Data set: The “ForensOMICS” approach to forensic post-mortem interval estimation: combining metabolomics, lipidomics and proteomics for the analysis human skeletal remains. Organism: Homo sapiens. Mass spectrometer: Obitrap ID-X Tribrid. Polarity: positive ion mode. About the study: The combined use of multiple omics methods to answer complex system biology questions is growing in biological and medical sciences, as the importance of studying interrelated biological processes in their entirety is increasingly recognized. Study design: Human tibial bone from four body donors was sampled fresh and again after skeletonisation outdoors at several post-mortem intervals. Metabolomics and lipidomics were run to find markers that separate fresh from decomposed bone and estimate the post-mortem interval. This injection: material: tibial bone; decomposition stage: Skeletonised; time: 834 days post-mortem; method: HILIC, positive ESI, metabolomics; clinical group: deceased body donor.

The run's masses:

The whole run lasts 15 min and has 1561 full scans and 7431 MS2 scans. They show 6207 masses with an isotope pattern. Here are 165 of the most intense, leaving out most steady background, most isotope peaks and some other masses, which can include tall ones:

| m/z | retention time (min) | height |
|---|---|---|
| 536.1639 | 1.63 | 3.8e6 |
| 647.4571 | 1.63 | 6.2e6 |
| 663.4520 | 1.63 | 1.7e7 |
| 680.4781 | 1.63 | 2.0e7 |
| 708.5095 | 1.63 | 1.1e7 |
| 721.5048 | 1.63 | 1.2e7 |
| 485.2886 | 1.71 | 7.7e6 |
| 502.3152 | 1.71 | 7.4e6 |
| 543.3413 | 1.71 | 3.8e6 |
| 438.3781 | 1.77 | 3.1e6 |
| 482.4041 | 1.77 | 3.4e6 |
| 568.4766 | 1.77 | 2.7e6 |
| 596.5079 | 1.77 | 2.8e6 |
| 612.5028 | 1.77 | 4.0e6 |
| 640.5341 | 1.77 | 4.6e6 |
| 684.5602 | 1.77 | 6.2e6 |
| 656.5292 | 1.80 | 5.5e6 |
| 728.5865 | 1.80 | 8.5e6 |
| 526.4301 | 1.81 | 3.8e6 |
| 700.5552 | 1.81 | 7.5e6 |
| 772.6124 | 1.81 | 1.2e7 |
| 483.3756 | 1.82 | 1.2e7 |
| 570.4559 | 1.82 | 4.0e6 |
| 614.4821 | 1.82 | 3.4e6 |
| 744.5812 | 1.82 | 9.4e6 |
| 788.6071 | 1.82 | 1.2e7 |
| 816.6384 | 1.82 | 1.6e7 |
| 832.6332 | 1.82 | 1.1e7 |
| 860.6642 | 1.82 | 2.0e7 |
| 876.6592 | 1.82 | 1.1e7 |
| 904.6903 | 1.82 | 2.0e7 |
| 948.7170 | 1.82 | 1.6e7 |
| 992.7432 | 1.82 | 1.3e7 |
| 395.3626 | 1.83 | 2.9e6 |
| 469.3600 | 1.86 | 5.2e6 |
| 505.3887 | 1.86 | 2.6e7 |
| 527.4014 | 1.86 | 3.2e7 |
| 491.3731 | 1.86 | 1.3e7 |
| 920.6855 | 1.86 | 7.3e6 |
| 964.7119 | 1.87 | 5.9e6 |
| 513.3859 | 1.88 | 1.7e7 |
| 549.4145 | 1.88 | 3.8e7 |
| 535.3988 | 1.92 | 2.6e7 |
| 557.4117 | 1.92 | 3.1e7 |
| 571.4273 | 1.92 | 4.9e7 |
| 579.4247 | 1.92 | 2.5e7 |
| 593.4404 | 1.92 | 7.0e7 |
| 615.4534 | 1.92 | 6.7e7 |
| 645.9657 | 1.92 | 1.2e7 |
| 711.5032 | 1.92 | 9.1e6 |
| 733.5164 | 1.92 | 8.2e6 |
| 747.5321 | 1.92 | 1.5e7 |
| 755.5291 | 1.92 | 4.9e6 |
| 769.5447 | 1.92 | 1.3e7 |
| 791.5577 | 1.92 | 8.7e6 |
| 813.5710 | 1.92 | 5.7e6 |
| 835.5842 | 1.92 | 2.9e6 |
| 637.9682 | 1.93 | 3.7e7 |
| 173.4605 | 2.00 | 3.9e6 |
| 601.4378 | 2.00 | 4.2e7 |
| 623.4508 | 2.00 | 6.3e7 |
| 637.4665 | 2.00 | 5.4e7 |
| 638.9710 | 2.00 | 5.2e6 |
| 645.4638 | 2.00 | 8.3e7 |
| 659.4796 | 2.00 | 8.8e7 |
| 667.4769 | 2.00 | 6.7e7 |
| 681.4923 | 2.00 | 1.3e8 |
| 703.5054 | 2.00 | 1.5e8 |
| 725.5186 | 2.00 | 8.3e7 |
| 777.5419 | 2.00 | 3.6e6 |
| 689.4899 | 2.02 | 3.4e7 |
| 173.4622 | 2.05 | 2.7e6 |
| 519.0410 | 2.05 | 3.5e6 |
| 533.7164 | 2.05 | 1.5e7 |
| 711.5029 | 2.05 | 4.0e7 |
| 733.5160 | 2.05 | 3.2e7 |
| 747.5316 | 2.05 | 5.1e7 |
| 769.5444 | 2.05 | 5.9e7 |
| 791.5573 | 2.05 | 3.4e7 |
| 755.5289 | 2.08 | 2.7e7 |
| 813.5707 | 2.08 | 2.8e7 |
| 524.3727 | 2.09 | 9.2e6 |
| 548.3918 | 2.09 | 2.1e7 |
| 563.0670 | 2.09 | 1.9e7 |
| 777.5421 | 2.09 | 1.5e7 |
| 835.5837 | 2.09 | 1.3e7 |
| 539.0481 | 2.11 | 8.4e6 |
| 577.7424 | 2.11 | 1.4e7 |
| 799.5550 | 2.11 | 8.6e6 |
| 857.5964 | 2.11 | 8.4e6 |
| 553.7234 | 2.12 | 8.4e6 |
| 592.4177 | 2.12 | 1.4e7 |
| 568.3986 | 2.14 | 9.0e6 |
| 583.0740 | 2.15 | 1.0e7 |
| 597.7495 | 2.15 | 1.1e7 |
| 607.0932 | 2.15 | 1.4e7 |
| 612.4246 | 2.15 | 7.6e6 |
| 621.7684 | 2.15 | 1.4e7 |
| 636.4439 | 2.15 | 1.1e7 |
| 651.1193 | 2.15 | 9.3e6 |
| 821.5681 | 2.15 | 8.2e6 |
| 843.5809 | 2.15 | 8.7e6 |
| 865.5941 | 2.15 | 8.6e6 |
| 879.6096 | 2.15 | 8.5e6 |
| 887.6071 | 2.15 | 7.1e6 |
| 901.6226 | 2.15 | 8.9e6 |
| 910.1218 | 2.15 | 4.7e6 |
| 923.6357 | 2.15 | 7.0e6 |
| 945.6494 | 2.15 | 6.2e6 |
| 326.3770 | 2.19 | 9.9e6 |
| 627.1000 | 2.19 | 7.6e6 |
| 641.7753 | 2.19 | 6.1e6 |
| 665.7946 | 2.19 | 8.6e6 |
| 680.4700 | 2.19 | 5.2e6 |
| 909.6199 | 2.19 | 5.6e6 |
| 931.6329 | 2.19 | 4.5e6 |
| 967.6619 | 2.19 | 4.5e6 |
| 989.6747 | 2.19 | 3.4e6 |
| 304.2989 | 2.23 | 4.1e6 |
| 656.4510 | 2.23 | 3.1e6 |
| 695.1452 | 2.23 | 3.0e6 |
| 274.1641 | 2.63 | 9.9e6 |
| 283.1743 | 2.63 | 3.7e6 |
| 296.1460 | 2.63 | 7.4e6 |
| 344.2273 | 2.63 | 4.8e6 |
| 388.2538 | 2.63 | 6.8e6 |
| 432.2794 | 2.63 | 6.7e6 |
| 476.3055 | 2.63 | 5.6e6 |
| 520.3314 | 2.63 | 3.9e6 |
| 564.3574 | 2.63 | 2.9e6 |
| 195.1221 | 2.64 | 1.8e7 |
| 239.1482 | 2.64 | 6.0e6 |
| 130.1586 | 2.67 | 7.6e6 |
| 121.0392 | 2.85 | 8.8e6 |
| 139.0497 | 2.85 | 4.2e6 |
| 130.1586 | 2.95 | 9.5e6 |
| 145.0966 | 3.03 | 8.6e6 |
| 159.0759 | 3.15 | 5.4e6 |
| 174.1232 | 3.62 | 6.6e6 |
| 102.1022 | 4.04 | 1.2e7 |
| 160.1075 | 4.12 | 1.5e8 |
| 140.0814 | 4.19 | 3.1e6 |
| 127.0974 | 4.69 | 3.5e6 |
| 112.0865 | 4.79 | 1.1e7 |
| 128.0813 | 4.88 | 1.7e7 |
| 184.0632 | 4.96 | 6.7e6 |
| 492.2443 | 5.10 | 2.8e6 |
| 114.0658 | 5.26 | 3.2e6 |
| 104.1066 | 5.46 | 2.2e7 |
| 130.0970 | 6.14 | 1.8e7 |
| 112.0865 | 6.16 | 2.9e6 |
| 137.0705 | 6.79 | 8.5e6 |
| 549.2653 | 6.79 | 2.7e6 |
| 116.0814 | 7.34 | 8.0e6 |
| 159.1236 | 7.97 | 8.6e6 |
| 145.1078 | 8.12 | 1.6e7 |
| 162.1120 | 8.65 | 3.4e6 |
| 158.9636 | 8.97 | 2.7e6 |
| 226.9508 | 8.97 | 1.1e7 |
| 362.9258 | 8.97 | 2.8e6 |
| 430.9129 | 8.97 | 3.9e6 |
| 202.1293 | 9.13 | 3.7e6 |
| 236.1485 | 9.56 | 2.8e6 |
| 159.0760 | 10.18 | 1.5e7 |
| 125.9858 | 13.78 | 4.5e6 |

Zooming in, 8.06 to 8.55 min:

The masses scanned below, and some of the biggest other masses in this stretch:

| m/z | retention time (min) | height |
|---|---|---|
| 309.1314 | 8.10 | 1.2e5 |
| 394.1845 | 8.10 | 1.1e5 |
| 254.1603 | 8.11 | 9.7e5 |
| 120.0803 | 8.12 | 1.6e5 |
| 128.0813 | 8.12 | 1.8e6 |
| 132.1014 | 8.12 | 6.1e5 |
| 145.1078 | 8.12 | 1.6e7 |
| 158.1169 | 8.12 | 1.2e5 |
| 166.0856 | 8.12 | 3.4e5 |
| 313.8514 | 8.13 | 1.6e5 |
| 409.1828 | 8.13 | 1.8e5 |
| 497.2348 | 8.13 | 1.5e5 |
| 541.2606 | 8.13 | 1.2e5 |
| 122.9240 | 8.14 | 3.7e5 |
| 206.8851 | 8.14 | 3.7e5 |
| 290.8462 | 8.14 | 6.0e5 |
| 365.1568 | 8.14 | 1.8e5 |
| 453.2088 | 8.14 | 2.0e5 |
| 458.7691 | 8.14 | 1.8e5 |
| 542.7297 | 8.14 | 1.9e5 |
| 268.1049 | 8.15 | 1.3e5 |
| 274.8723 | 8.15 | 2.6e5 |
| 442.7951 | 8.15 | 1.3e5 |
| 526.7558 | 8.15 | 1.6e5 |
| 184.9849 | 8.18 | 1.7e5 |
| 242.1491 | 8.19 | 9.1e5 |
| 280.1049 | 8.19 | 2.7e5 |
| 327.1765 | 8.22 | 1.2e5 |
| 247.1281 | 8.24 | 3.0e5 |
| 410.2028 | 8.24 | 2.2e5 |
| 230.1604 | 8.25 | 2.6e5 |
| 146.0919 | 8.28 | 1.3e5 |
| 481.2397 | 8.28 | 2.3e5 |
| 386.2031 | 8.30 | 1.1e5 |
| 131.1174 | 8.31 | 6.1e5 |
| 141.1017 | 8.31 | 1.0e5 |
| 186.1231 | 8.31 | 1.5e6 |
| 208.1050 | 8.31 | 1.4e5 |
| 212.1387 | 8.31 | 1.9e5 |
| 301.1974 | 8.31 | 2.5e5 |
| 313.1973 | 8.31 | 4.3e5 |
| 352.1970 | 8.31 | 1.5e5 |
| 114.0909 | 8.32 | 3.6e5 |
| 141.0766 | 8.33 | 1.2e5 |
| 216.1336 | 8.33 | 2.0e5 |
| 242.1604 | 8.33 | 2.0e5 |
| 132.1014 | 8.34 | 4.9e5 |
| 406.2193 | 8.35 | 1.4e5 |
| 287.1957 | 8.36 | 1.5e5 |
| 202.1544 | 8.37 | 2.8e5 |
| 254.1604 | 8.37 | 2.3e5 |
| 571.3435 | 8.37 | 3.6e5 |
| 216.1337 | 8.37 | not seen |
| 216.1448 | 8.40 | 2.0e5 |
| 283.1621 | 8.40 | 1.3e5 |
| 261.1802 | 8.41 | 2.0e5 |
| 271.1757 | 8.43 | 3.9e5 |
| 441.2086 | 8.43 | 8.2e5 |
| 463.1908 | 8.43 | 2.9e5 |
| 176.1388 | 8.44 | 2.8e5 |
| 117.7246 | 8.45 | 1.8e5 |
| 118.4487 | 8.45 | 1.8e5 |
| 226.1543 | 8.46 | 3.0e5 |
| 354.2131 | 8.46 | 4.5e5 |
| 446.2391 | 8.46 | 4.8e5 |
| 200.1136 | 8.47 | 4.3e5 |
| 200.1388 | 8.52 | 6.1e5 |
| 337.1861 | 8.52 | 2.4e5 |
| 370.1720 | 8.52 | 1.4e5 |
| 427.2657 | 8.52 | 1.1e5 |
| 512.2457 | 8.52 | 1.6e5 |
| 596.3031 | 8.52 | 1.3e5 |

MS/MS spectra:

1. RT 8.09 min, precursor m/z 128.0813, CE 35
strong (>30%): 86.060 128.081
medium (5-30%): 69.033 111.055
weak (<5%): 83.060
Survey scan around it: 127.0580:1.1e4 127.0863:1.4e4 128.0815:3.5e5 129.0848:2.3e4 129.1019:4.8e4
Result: Ion formula C5H10N3O+; adduct and structure open.
Fragment ions: 69.033 C4H5O+ (CH5N3 lost) | 83.060 C4H7N2+ (CH3NO lost) | 86.060 C4H8NO+ (CH2N2 lost) | 111.055 C5H7N2O+ (NH3 lost) | 128.081 C5H10N3O+ (precursor)

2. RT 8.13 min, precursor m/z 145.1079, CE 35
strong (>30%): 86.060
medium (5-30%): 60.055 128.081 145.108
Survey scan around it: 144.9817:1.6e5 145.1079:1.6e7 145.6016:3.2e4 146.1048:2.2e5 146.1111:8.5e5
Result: Likely 4-guanidinobutanamide, NC(=O)CCCN=C(N)N (C5H12N4O, [M+H]+).
Fragment ions: 86.060 C4H8NO+ from *CCCC(N)=O | 128.081 C5H10N3O+ (NH3 lost) | 145.108 C5H13N4O+ (precursor)
Structure candidates for C5H12N4O [M+H]+, most likely first: 82% 4-guanidinobutanamide, NC(=O)CCCN=C(N)N | 18% something else

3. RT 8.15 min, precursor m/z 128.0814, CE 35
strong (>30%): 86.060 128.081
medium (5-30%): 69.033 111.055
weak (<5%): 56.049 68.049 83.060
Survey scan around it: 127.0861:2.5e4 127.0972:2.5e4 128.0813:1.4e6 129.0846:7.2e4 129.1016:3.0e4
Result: Elutes with scan 2, and together they fit one molecule, C5H12N4O, as [M+H]+ there and [M+H-NH3]+ here. That would make the ion C5H10N3O+.
Fragment ions: 69.033 C4H5O+ (CH5N3 lost) | 83.060 C4H7N2+ (CH3NO lost) | 86.060 C4H8NO+ (CH2N2 lost) | 111.055 C5H7N2O+ (NH3 lost) | 128.081 C5H10N3O+ (precursor)

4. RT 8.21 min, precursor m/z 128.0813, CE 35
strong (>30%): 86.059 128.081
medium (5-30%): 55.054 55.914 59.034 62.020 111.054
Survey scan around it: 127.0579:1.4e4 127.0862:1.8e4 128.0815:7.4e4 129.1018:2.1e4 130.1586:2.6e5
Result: Elutes with scan 2, and together they fit one molecule, C5H12N4O, as [M+H]+ there and [M+H-NH3]+ here. That would make the ion C5H10N3O+.
Fragment ions: 55.054 C4H7+ (CH3N3O lost) | 86.059 C4H8NO+ (CH2N2 lost) | 111.054 C5H7N2O+ (NH3 lost) | 128.081 C5H10N3O+ (precursor)
Structure candidates, most likely first: 7% 4-guanidinobutanoic acid, NC(N)=NCCCC(=O)O as [M+H-H2O]+ | 4% NC1=NCCCC(=O)N1 as [M+H]+ (in silico) | 89% something else

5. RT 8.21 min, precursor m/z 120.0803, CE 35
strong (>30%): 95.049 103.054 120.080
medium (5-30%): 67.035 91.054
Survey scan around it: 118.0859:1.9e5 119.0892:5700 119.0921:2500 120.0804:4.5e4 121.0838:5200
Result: Ion formula C8H10N+; adduct and structure open.
Fragment ions: 91.054 C7H7+ (CH3N lost) | 103.054 C8H7+ (NH3 lost) | 120.080 C8H10N+ (precursor)

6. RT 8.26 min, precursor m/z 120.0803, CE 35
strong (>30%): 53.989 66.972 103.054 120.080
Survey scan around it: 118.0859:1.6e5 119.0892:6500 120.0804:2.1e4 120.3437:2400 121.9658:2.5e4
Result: Ion formula C8H10N+; adduct and structure open.
Fragment ions: 103.054 C8H7+ (NH3 lost) | 120.080 C8H10N+ (precursor)

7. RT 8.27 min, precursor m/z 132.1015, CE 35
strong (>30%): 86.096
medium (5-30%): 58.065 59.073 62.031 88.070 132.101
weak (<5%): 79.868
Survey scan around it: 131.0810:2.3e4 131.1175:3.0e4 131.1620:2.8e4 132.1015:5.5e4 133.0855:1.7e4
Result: Ion formula C6H14NO2+; adduct and structure open.
Fragment ions: 58.065 C3H8N+ (C3H6O2 lost) | 86.096 C5H12N+ (CH2O2 lost) | 132.101 C6H14NO2+ (precursor)

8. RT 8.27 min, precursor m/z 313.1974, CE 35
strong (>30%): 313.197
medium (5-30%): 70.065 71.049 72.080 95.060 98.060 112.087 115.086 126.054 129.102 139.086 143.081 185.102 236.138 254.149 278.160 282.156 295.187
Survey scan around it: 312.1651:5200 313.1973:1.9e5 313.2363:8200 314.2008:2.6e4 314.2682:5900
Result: C13H25N6O3+; most likely C13H24N6O3 as [M+H]+. No structure assigned. Class: Carboxylic acids and derivatives.
Fragment ions: 70.065 C4H8N+ | 71.049 C4H7O+ | 72.080 C4H10N+ | 95.060 C5H7N2+ | 98.060 C5H8NO+ | 112.087 C5H10N3+ | 115.086 C5H11N2O+ (C8H14N4O2 lost) | 126.054 C6H8NO2+ (C7H17N5O lost) | 129.102 C6H13N2O+ (C7H12N4O2 lost) | 139.086 C7H11N2O+ (C6H14N4O2 lost) | 143.081 C6H11N2O2+ (C7H14N4O lost) | 185.102 C7H13N4O2+ (C6H12N2O lost) | 236.138 C12H18N3O2+ (CH7N3O lost) | 254.149 C12H20N3O3+ (CH5N3 lost) | 278.160 C13H20N5O2+ (H2O + NH3 lost) | 295.187 C13H23N6O2+ (H2O lost) | 313.197 C13H25N6O3+ (precursor)

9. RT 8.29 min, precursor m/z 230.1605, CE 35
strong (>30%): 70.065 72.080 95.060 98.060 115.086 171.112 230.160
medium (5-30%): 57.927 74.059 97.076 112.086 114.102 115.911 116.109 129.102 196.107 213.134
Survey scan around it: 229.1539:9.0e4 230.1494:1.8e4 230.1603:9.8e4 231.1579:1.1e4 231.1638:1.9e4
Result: C9H20N5O2+; most likely C9H19N5O2 as [M+H]+. No structure assigned.
Fragment ions: 70.065 C4H8N+ (C5H12N4O2 lost) | 72.080 C4H10N+ (C5H10N4O2 lost) | 74.059 C3H8NO+ (C6H12N4O lost) | 95.060 C5H7N2+ (C4H13N3O2 lost) | 97.076 C5H9N2+ (C4H11N3O2 lost) | 98.060 C5H8NO+ (C4H12N4O lost) | 112.086 C5H10N3+ (C4H10N2O2 lost) | 114.102 C5H12N3+ (C4H8N2O2 lost) | 115.086 C5H11N2O+ (C4H9N3O lost) | 129.102 C6H13N2O+ (C3H7N3O lost) | 171.112 C8H15N2O2+ (CH5N3 lost) | 213.134 C9H17N4O2+ (NH3 lost) | 230.160 C9H20N5O2+ (precursor)
Structure candidates for C9H19N5O2 [M+H]+, most likely first: 30% 2-amino-5-(diaminomethylideneamino)-N-propanoylpentanamide, CCC(=O)NC(=O)C(N)CCCN=C(N)N | 7% CCC(=O)NC(CCCN=C(N)N)C(N)=O (in silico) | 3% CC(=O)CNC(=O)C(N)CCCN=C(N)N | 60% something else

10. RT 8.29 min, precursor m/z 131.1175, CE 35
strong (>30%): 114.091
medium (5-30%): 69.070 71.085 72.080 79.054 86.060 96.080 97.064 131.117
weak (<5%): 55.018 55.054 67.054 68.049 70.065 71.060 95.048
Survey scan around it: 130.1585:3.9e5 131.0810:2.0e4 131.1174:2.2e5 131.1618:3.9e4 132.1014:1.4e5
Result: [M+H]+ of C6H14N2O; best candidate, uncertain: epsilon-aminocaproamide, NCCCCCC(N)=O.
Fragment ions: 68.049 C4H6N+ | 69.070 C5H9+ (CH6N2O lost) | 71.085 C5H11+ (CH4N2O lost) | 72.080 C4H10N+ (C2H5NO lost) | 86.060 C4H8NO+ (C2H7N lost) | 96.080 C6H10N+ (H2O + NH3 lost) | 114.091 C6H12NO+ (NH3 lost) | 131.117 C6H15N2O+ (precursor)
Structure candidates for C6H14N2O [M+H]+, most likely first: 56% epsilon-aminocaproamide, NCCCCCC(N)=O | 44% something else

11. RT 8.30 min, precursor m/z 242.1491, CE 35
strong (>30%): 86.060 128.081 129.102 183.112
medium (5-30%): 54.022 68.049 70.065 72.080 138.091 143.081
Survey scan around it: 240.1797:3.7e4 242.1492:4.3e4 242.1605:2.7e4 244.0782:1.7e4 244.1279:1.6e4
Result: C11H20N3O3+; most likely C11H19N3O3 as [M+H]+. No structure assigned. Class: Carboxylic acids and derivatives.
Fragment ions: 68.049 C4H6N+ (C7H14N2O3 lost) | 70.065 C4H8N+ (C7H12N2O3 lost) | 72.080 C4H10N+ (C7H10N2O3 lost) | 86.060 C4H8NO+ (C7H12N2O2 lost) | 128.081 C5H10N3O+ (C6H10O2 lost) | 129.102 C6H13N2O+ (C5H7NO2 lost) | 138.091 C8H12NO+ (C3H8N2O2 lost) | 143.081 C6H11N2O2+ (C5H9NO lost) | 183.112 C9H15N2O2+ (C2H5NO lost)

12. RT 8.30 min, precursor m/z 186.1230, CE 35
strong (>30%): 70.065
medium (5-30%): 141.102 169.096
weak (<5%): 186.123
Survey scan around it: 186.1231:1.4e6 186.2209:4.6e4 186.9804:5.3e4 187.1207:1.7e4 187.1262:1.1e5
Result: C8H16N3O2+; most likely C8H15N3O2 as [M+H]+. No structure assigned. Class: Carboxylic acids and derivatives.
Fragment ions: 70.065 C4H8N+ (C4H8N2O2 lost) | 141.102 C7H13N2O+ (CH3NO lost) | 169.096 C8H13N2O2+ (NH3 lost) | 186.123 C8H16N3O2+ (precursor)
Structure candidates for C8H15N3O2 [M+H]+, most likely first: 32% N-[(2S)-1-amino-1-oxopropan-2-yl]pyrrolidine-2-carboxamide, CC(NC(=O)C1CCCN1)C(N)=O | 68% something else

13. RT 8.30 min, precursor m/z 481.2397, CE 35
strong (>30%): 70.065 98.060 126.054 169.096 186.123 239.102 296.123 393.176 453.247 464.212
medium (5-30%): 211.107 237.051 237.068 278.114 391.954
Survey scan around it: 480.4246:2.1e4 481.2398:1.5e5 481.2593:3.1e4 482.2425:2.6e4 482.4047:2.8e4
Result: C21H33N6O7+; most likely C21H32N6O7 as [M+H]+. No structure assigned.
Fragment ions: 70.065 C4H8N+ | 98.060 C5H8NO+ | 126.054 C6H8NO2+ | 169.096 C8H13N2O2+ | 186.123 C8H16N3O2+ | 211.107 C10H15N2O3+ | 239.102 C11H15N2O4+ | 278.114 C15H18O5+• | 296.123 C13H18N3O5+ (C8H15N3O2 lost) | 464.212 C21H30N5O7+ (NH3 lost)
Structure candidates for C21H32N6O7 [M+H]+, most likely first: 22% CC(NC(=O)C1CCCN1C(=O)CNC(=O)C1CC(O)CN1C(=O)C1CCCN1C=O)C(N)=O (in silico) | 78% something else

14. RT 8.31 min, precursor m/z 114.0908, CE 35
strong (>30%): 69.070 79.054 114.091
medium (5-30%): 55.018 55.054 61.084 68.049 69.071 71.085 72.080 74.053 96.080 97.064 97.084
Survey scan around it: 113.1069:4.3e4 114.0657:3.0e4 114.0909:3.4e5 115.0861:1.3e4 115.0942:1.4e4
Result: Elutes with scan 10, and the two masses fit one molecule, C6H14N2O, as [M+H]+ there and [M+H-NH3]+ here. That would make the ion C6H12NO+.
Fragment ions: 55.018 C3H3O+ (C3H9N lost) | 55.054 C4H7+ (C2H5NO lost) | 68.049 C4H6N+ (C2H6O lost) | 69.070 C5H9+ (CH3NO lost) | 71.085 C5H11+ (HNCO lost) | 72.080 C4H10N+ (C2H2O lost) | 79.054 C6H7+ (H2O + NH3 lost) | 96.080 C6H10N+ (H2O lost) | 97.064 C6H9O+ (NH3 lost) | 114.091 C6H12NO+ (precursor)

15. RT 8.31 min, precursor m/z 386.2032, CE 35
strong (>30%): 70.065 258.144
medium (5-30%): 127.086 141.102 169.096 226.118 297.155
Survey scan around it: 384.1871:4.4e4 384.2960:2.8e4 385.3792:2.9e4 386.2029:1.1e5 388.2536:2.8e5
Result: Tentative composition C16H28N5O6+.
Fragment ions: 70.065 C4H8N+ | 127.086 C6H11N2O+ | 141.102 C7H13N2O+ | 169.096 C8H13N2O2+ | 226.118 C10H16N3O3+ (C6H12N2O3 lost) | 258.144 C11H20N3O4+ (C5H8N2O2 lost)
Structure candidates for C16H27N5O6 [M+H]+, most likely first: 31% COC(=O)CNC(=O)C(C)NC(=O)C1CCCN1C(=O)CNC(=O)C(C)N | 69% something else

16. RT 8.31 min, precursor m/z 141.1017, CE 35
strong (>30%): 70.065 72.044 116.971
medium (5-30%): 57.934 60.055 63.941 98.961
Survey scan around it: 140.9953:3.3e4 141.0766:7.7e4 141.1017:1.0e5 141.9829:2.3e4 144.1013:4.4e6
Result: Ion formula C7H13N2O+; adduct and structure open. May be an in-source fragment.
Fragment ions: 70.065 C4H8N+ (C3H5NO lost) | 72.044 C3H6NO+ (C4H7N lost)

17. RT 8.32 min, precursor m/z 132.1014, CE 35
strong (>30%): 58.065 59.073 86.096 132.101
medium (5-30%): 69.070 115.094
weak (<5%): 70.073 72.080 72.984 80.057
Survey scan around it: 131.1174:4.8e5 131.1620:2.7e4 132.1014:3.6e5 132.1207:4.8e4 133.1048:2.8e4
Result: C6H14NO2+; most likely C6H13NO2 as [M+H]+. No structure assigned.
Fragment ions: 58.065 C3H8N+ (C3H6O2 lost) | 69.070 C5H9+ (CH5NO2 lost) | 86.096 C5H12N+ (CH2O2 lost) | 132.101 C6H14NO2+ (precursor)
Structure candidates for C6H13NO2 [M+H]+, most likely first: 24% Alanine betaine, CC(C(=O)[O-])[N+](C)(C)C | 6% Leucine, CC(C)CC(N)C(=O)O | 6% Isoleucine, CCC(C)C(N)C(=O)O | 64% something else

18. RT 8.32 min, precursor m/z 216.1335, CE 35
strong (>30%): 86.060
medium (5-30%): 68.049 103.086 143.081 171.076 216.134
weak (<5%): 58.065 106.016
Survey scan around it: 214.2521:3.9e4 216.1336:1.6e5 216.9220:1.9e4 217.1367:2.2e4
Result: C9H18N3O3+; most likely C9H17N3O3 as [M+H]+. No structure assigned. Class: Carboxylic acids and derivatives.
Fragment ions: 68.049 C4H6N+ (C5H12N2O3 lost) | 86.060 C4H8NO+ (C5H10N2O2 lost) | 103.086 C4H11N2O+ (C5H7NO2 lost) | 143.081 C6H11N2O2+ (C3H7NO lost) | 171.076 C7H11N2O3+ (C2H7N lost) | 216.134 C9H18N3O3+ (precursor)
Structure candidates for C9H17N3O3 [M+H]+, most likely first: 43% CCNC(=O)CNC(=O)C1CC(O)CN1 | 36% CN(C)C(=O)CNC(=O)C1CC(O)CN1 | 21% something else

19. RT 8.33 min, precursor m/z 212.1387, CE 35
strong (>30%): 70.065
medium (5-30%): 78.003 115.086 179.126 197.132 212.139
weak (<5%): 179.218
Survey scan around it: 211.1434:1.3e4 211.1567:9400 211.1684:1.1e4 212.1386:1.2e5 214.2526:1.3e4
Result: C10H18N3O2+; most likely C10H17N3O2 as [M+H]+. No structure assigned. Class: Carboxylic acids and derivatives.
Fragment ions: 70.065 C4H8N+ (C6H10N2O2 lost) | 115.086 C5H11N2O+ (C5H7NO lost) | 212.139 C10H18N3O2+ (precursor)

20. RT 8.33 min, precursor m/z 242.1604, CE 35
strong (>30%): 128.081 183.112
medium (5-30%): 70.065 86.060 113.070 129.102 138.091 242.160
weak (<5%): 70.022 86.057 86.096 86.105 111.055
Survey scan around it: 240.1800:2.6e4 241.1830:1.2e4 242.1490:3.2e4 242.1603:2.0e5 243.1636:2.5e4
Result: C10H20N5O2+; most likely C10H19N5O2 as [M+H]+. No structure assigned. Class: Carboxylic acids and derivatives.
Fragment ions: 70.065 C4H8N+ (C6H12N4O2 lost) | 86.060 C4H8NO+ (C6H12N4O lost) | 86.096 C5H12N+ (C5H8N4O2 lost) | 113.070 C5H9N2O+ (C5H11N3O lost) | 128.081 C5H10N3O+ (C5H10N2O lost) | 129.102 C6H13N2O+ (C4H7N3O lost) | 138.091 C8H12NO+ (C2H8N4O lost) | 183.112 C9H15N2O2+ (CH5N3 lost) | 242.160 C10H20N5O2+ (precursor)
Structure candidates for C10H19N5O2 [M+H]+, most likely first: 15% NC(=O)C1CCCN1C(=O)CCCN=C(N)N (in silico) | 4% NC(N)=NCCCC(=O)NC(=O)C1CCCN1 (in silico) | 3% NC(N)=NCCCC(=O)NC1CCCNC1=O (in silico) | 78% something else

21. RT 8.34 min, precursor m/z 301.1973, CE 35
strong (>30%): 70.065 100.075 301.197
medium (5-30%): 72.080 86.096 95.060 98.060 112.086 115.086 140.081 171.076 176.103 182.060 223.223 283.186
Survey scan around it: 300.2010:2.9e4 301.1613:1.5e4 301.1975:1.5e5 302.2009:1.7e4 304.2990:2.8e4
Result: C12H25N6O3+; most likely C12H24N6O3 as [M+H]+. No structure assigned.
Fragment ions: 70.065 C4H8N+ | 72.080 C4H10N+ | 86.096 C5H12N+ | 95.060 C5H7N2+ | 98.060 C5H8NO+ | 100.075 C5H10NO+ | 112.086 C5H10N3+ (C7H15N3O3 lost) | 115.086 C5H11N2O+ (C7H14N4O2 lost) | 140.081 C6H10N3O+ (C6H15N3O2 lost) | 171.076 C7H11N2O3+ (C5H14N4 lost) | 176.103 C6H14N3O3+ (C6H11N3 lost) | 283.186 C12H23N6O2+ (H2O lost) | 301.197 C12H25N6O3+ (precursor)

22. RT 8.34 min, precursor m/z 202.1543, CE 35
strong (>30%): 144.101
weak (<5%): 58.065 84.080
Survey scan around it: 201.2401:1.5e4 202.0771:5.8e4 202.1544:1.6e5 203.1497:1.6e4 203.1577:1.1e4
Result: Ion formula C9H20N3O2+; adduct and structure open.
Fragment ions: 144.101 C7H14NO2+ (C2H6N2 lost)

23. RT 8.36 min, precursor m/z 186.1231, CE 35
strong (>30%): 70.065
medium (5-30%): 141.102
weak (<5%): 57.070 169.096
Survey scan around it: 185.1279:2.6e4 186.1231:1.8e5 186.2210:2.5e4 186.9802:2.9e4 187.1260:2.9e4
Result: Ion formula C8H16N3O2+; adduct and structure open.
Fragment ions: 70.065 C4H8N+ (C4H8N2O2 lost) | 141.102 C7H13N2O+ (CH3NO lost) | 169.096 C8H13N2O2+ (NH3 lost)

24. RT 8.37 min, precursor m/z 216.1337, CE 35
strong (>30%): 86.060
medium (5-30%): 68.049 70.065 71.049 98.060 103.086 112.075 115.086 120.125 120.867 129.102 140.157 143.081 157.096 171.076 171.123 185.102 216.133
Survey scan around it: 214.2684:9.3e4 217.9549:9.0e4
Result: C9H18N3O3+; most likely C9H17N3O3 as [M+H]+. No structure assigned. Class: Carboxylic acids and derivatives.
Fragment ions: 68.049 C4H6N+ (C5H12N2O3 lost) | 70.065 C4H8N+ (C5H10N2O3 lost) | 71.049 C4H7O+ (C5H11N3O2 lost) | 86.060 C4H8NO+ (C5H10N2O2 lost) | 98.060 C5H8NO+ (C4H10N2O2 lost) | 103.086 C4H11N2O+ (C5H7NO2 lost) | 112.075 C6H10NO+ (C3H8N2O2 lost) | 115.086 C5H11N2O+ (C4H7NO2 lost) | 129.102 C6H13N2O+ (C3H5NO2 lost) | 143.081 C6H11N2O2+ (C3H7NO lost) | 157.096 C7H13N2O2+ (C2H5NO lost) | 171.076 C7H11N2O3+ (C2H7N lost) | 216.133 C9H18N3O3+ (precursor)
Structure candidates for C9H17N3O3 [M+H]+, most likely first: 43% CCNC(=O)CNC(=O)C1CC(O)CN1 | 36% CN(C)C(=O)CNC(=O)C1CC(O)CN1 | 21% something else

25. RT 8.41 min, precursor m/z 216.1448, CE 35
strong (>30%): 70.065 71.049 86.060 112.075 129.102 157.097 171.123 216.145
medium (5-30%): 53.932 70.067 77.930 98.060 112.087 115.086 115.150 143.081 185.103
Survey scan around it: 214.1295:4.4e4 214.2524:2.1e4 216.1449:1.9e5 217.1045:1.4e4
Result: C8H18N5O2+; most likely C8H17N5O2 as [M+H]+. No structure assigned. Class: Carboxylic acids and derivatives.
Fragment ions: 70.065 C4H8N+ (C4H10N4O2 lost) | 71.049 C4H7O+ (C4H11N5O lost) | 86.060 C4H8NO+ (C4H10N4O lost) | 98.060 C5H8NO+ (C3H10N4O lost) | 112.075 C6H10NO+ (C2H8N4O lost) | 112.087 C5H10N3+ (C3H8N2O2 lost) | 115.086 C5H11N2O+ (C3H7N3O lost) | 129.102 C6H13N2O+ (C2H5N3O lost) | 143.081 C6H11N2O2+ (C2H7N3 lost) | 157.097 C7H13N2O2+ (CH5N3 lost) | 171.123 C7H15N4O+ (CH3NO lost) | 185.103 C7H13N4O2+ (CH5N lost) | 216.145 C8H18N5O2+ (precursor)
Structure candidates for C8H17N5O2 [M+H]+, most likely first: 12% CNC(=O)C(CCCNC(=N)N)NC=O (in silico) | 11% 2-acetamido-5-(diaminomethylideneamino)pentanamide, CC(=O)NC(CCCN=C(N)N)C(N)=O | 77% something else

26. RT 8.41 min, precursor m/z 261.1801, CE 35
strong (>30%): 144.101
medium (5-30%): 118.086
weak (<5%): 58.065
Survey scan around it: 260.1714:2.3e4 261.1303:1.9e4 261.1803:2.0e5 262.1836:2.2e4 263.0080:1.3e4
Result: Tentative composition C12H25N2O4+.
Fragment ions: 118.086 C5H12NO2+ (C7H13NO2 lost) | 144.101 C7H14NO2+ (C5H11NO2 lost)

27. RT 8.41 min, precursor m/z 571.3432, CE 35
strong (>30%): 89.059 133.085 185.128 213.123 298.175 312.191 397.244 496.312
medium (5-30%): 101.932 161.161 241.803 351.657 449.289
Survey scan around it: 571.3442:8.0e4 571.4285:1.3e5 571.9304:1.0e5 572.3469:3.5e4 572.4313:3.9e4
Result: Tentative composition C26H47N6O8+. Another ion of the same compound would help confirm this. The spectrum may be mixed.
Fragment ions: 89.059 C4H9O2+ | 133.085 C6H13O3+ | 185.128 C9H17N2O2+ | 213.123 C10H17N2O3+ | 298.175 C14H24N3O4+ | 312.191 C15H26N3O4+ | 496.312 C24H42N5O6+ (C2H5NO2 lost)

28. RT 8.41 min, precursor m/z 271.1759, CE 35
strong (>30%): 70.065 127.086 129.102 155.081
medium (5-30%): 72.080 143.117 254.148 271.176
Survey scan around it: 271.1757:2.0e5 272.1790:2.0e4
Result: C12H23N4O3+; most likely C12H22N4O3 as [M+H]+. No structure assigned.
Fragment ions: 70.065 C4H8N+ | 72.080 C4H10N+ (C8H13N3O3 lost) | 127.086 C6H11N2O+ (C6H12N2O2 lost) | 129.102 C6H13N2O+ (C6H10N2O2 lost) | 143.117 C7H15N2O+ (C5H8N2O2 lost) | 155.081 C7H11N2O2+ (C5H12N2O lost) | 254.148 C12H20N3O3+ (NH3 lost) | 271.176 C12H23N4O3+ (precursor)
Structure candidates for C12H22N4O3 [M+H]+, most likely first: 9% CC(C)C(NC(=O)CNC(=O)C1CCCN1)C(N)=O (in silico) | 6% CC(C)C(NC(=O)C1CCCN1C(=O)CN)C(N)=O (in silico) | 85% something else

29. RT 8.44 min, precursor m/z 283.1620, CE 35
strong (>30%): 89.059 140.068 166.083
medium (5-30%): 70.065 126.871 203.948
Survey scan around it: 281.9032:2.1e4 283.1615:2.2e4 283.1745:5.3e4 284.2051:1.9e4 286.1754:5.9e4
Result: Ion formula C12H24N2NaO4+; adduct and structure open. Another ion of the same compound would help confirm this.
Fragment ions: 70.065 C4H8N+ | 89.059 C4H9O2+ (C8H15N2NaO2 lost) | 140.068 C5H11NNaO2+ (C7H13NO2 lost) | 166.083 C7H13NNaO2+ (C5H11NO2 lost)

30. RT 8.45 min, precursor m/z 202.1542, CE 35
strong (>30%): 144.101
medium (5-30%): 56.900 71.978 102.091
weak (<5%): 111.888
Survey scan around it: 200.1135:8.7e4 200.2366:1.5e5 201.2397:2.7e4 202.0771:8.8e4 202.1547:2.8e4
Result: C9H20N3O2+; most likely C9H19N3O2 as [M+H]+. No structure assigned. The spectrum may be mixed.
Fragment ions: 102.091 C5H12NO+ (C4H8N2O lost) | 144.101 C7H14NO2+ (C2H6N2 lost)

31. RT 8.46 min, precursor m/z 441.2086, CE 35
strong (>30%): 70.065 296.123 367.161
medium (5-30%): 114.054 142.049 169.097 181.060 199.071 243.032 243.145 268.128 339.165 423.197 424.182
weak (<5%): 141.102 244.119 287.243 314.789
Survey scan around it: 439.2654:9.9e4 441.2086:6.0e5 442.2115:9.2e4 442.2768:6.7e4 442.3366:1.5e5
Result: Candidate ion formulas, none certain: C16H34N4O8P+, score 0.31.

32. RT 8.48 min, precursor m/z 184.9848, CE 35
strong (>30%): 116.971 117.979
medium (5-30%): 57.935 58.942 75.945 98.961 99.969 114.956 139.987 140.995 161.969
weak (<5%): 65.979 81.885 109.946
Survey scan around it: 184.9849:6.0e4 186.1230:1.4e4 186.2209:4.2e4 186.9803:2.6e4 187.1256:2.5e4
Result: Reads as inorganic or metal-containing ion.

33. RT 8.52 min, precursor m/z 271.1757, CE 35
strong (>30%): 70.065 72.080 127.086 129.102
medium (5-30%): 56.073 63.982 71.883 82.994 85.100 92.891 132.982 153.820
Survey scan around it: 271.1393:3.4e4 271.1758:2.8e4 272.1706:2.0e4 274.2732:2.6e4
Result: C12H23N4O3+; most likely C12H22N4O3 as [M+H]+. No structure assigned. This scan alone may not settle the call. The spectrum may be mixed.
Fragment ions: 70.065 C4H8N+ | 72.080 C4H10N+ (C8H13N3O3 lost) | 127.086 C6H11N2O+ (C6H12N2O2 lost) | 129.102 C6H13N2O+ (C6H10N2O2 lost)
Structure candidates for C12H22N4O3 [M+H]+, most likely first: 7% CC(C)C(NC(=O)CNC(=O)C1CCCN1)C(N)=O (in silico) | 5% CC(C)C(NC(=O)C1CCCN1C(=O)CN)C(N)=O (in silico) | 88% something else

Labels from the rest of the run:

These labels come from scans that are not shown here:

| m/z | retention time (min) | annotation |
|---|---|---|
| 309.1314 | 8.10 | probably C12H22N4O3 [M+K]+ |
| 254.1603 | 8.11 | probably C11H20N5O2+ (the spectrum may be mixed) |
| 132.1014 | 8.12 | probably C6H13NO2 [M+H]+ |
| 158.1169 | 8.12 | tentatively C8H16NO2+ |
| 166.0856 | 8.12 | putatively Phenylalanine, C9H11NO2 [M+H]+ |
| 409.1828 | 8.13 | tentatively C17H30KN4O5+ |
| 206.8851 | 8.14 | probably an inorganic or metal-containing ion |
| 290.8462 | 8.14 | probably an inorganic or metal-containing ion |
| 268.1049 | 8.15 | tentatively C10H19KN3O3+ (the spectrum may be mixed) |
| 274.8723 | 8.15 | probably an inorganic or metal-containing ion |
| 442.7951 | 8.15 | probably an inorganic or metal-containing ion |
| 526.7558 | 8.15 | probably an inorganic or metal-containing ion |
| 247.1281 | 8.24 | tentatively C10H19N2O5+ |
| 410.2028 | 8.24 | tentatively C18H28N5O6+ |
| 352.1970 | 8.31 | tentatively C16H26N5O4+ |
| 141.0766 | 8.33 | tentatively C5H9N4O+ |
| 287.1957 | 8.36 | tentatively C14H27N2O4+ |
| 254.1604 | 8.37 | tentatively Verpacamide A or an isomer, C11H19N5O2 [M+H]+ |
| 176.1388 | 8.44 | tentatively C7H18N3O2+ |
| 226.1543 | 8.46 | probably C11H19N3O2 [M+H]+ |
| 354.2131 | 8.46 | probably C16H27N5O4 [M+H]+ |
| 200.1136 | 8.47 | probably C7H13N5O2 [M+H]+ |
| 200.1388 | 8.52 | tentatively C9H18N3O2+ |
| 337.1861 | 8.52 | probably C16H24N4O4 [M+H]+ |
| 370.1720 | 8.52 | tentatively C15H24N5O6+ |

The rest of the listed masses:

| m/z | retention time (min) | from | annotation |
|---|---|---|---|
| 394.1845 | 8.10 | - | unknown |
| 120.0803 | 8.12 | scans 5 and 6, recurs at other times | C8H10N+ (perhaps background, or a peak's tail) |
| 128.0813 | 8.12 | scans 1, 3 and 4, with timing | probably [M+H-NH3]+ of the molecule that gives 145.1078 (likely 4-guanidinobutanamide) |
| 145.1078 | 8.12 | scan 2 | likely 4-guanidinobutanamide, C5H12N4O [M+H]+ |
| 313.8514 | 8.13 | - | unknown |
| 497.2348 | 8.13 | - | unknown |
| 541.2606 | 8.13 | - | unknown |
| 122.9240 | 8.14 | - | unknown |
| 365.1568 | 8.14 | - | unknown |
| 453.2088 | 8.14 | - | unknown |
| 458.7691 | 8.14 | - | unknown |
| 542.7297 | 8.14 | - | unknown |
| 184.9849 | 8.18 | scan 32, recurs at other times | probably an inorganic or metal-containing ion (perhaps background, or a peak's tail) |
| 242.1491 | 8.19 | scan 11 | probably C11H19N3O3 [M+H]+ |
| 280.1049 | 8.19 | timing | probably [M+K]+ of the molecule that gives 242.1491 (C11H19N3O3) |
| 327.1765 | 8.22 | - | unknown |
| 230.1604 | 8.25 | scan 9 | probably C9H19N5O2 [M+H]+ |
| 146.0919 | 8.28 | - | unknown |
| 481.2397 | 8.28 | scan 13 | probably C21H32N6O7 [M+H]+ |
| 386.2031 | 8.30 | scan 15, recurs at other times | tentatively C16H28N5O6+ (perhaps background, or a peak's tail) |
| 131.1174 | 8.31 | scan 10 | tentatively epsilon-aminocaproamide, C6H14N2O [M+H]+ |
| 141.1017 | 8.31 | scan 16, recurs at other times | C7H13N2O+ (perhaps background, or a peak's tail) |
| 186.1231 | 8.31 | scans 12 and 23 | probably C8H15N3O2 [M+H]+ |
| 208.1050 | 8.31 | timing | probably [M+Na]+ of the molecule that gives 186.1231 (C8H15N3O2) |
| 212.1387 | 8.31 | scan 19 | probably C10H17N3O2 [M+H]+ |
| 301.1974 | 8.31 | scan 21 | probably C12H24N6O3 [M+H]+ |
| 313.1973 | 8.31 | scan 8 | probably C13H24N6O3 [M+H]+ |
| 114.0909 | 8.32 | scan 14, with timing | probably [M+H-NH3]+ of the molecule that gives 131.1174 (tentatively epsilon-aminocaproamide) |
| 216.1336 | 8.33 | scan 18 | probably C9H17N3O3 [M+H]+ |
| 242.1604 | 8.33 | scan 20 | probably C10H19N5O2 [M+H]+ |
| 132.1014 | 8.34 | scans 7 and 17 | probably C6H13NO2 [M+H]+ |
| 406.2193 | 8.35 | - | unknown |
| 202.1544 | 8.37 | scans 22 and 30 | probably C9H19N3O2 [M+H]+ (the spectrum may be mixed) |
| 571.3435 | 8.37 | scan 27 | tentatively C26H47N6O8+ (the spectrum may be mixed) |
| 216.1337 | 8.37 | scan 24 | probably C9H17N3O3 [M+H]+ (not in the survey scan, so doubtful) |
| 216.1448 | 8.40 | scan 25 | probably C8H17N5O2 [M+H]+ |
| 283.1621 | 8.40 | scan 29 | probably C12H24N2NaO4+ |
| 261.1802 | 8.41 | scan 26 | tentatively C12H25N2O4+ |
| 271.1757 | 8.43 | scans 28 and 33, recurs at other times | probably C12H22N4O3 [M+H]+ (perhaps background, or a peak's tail) |
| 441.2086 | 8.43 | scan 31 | unknown |
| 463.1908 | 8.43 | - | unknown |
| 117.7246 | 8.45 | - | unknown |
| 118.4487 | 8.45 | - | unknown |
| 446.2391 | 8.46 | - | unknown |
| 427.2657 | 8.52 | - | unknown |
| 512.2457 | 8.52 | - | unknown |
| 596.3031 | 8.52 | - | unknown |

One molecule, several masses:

- At 8.12 min, 2 masses probably come from one molecule, likely 4-guanidinobutanamide (C5H12N4O): 145.1078 [M+H]+ and 128.0813 [M+H-NH3]+.
- At 8.19 min, 2 masses probably come from one molecule, C11H19N3O3: 242.1491 [M+H]+ and 280.1049 [M+K]+.
- At 8.31 min, 2 masses probably come from one molecule, tentatively epsilon-aminocaproamide (C6H14N2O): 131.1174 [M+H]+ and 114.0909 [M+H-NH3]+.
- At 8.31 min, 2 masses probably come from one molecule, C8H15N3O2: 186.1231 [M+H]+ and 208.1050 [M+Na]+.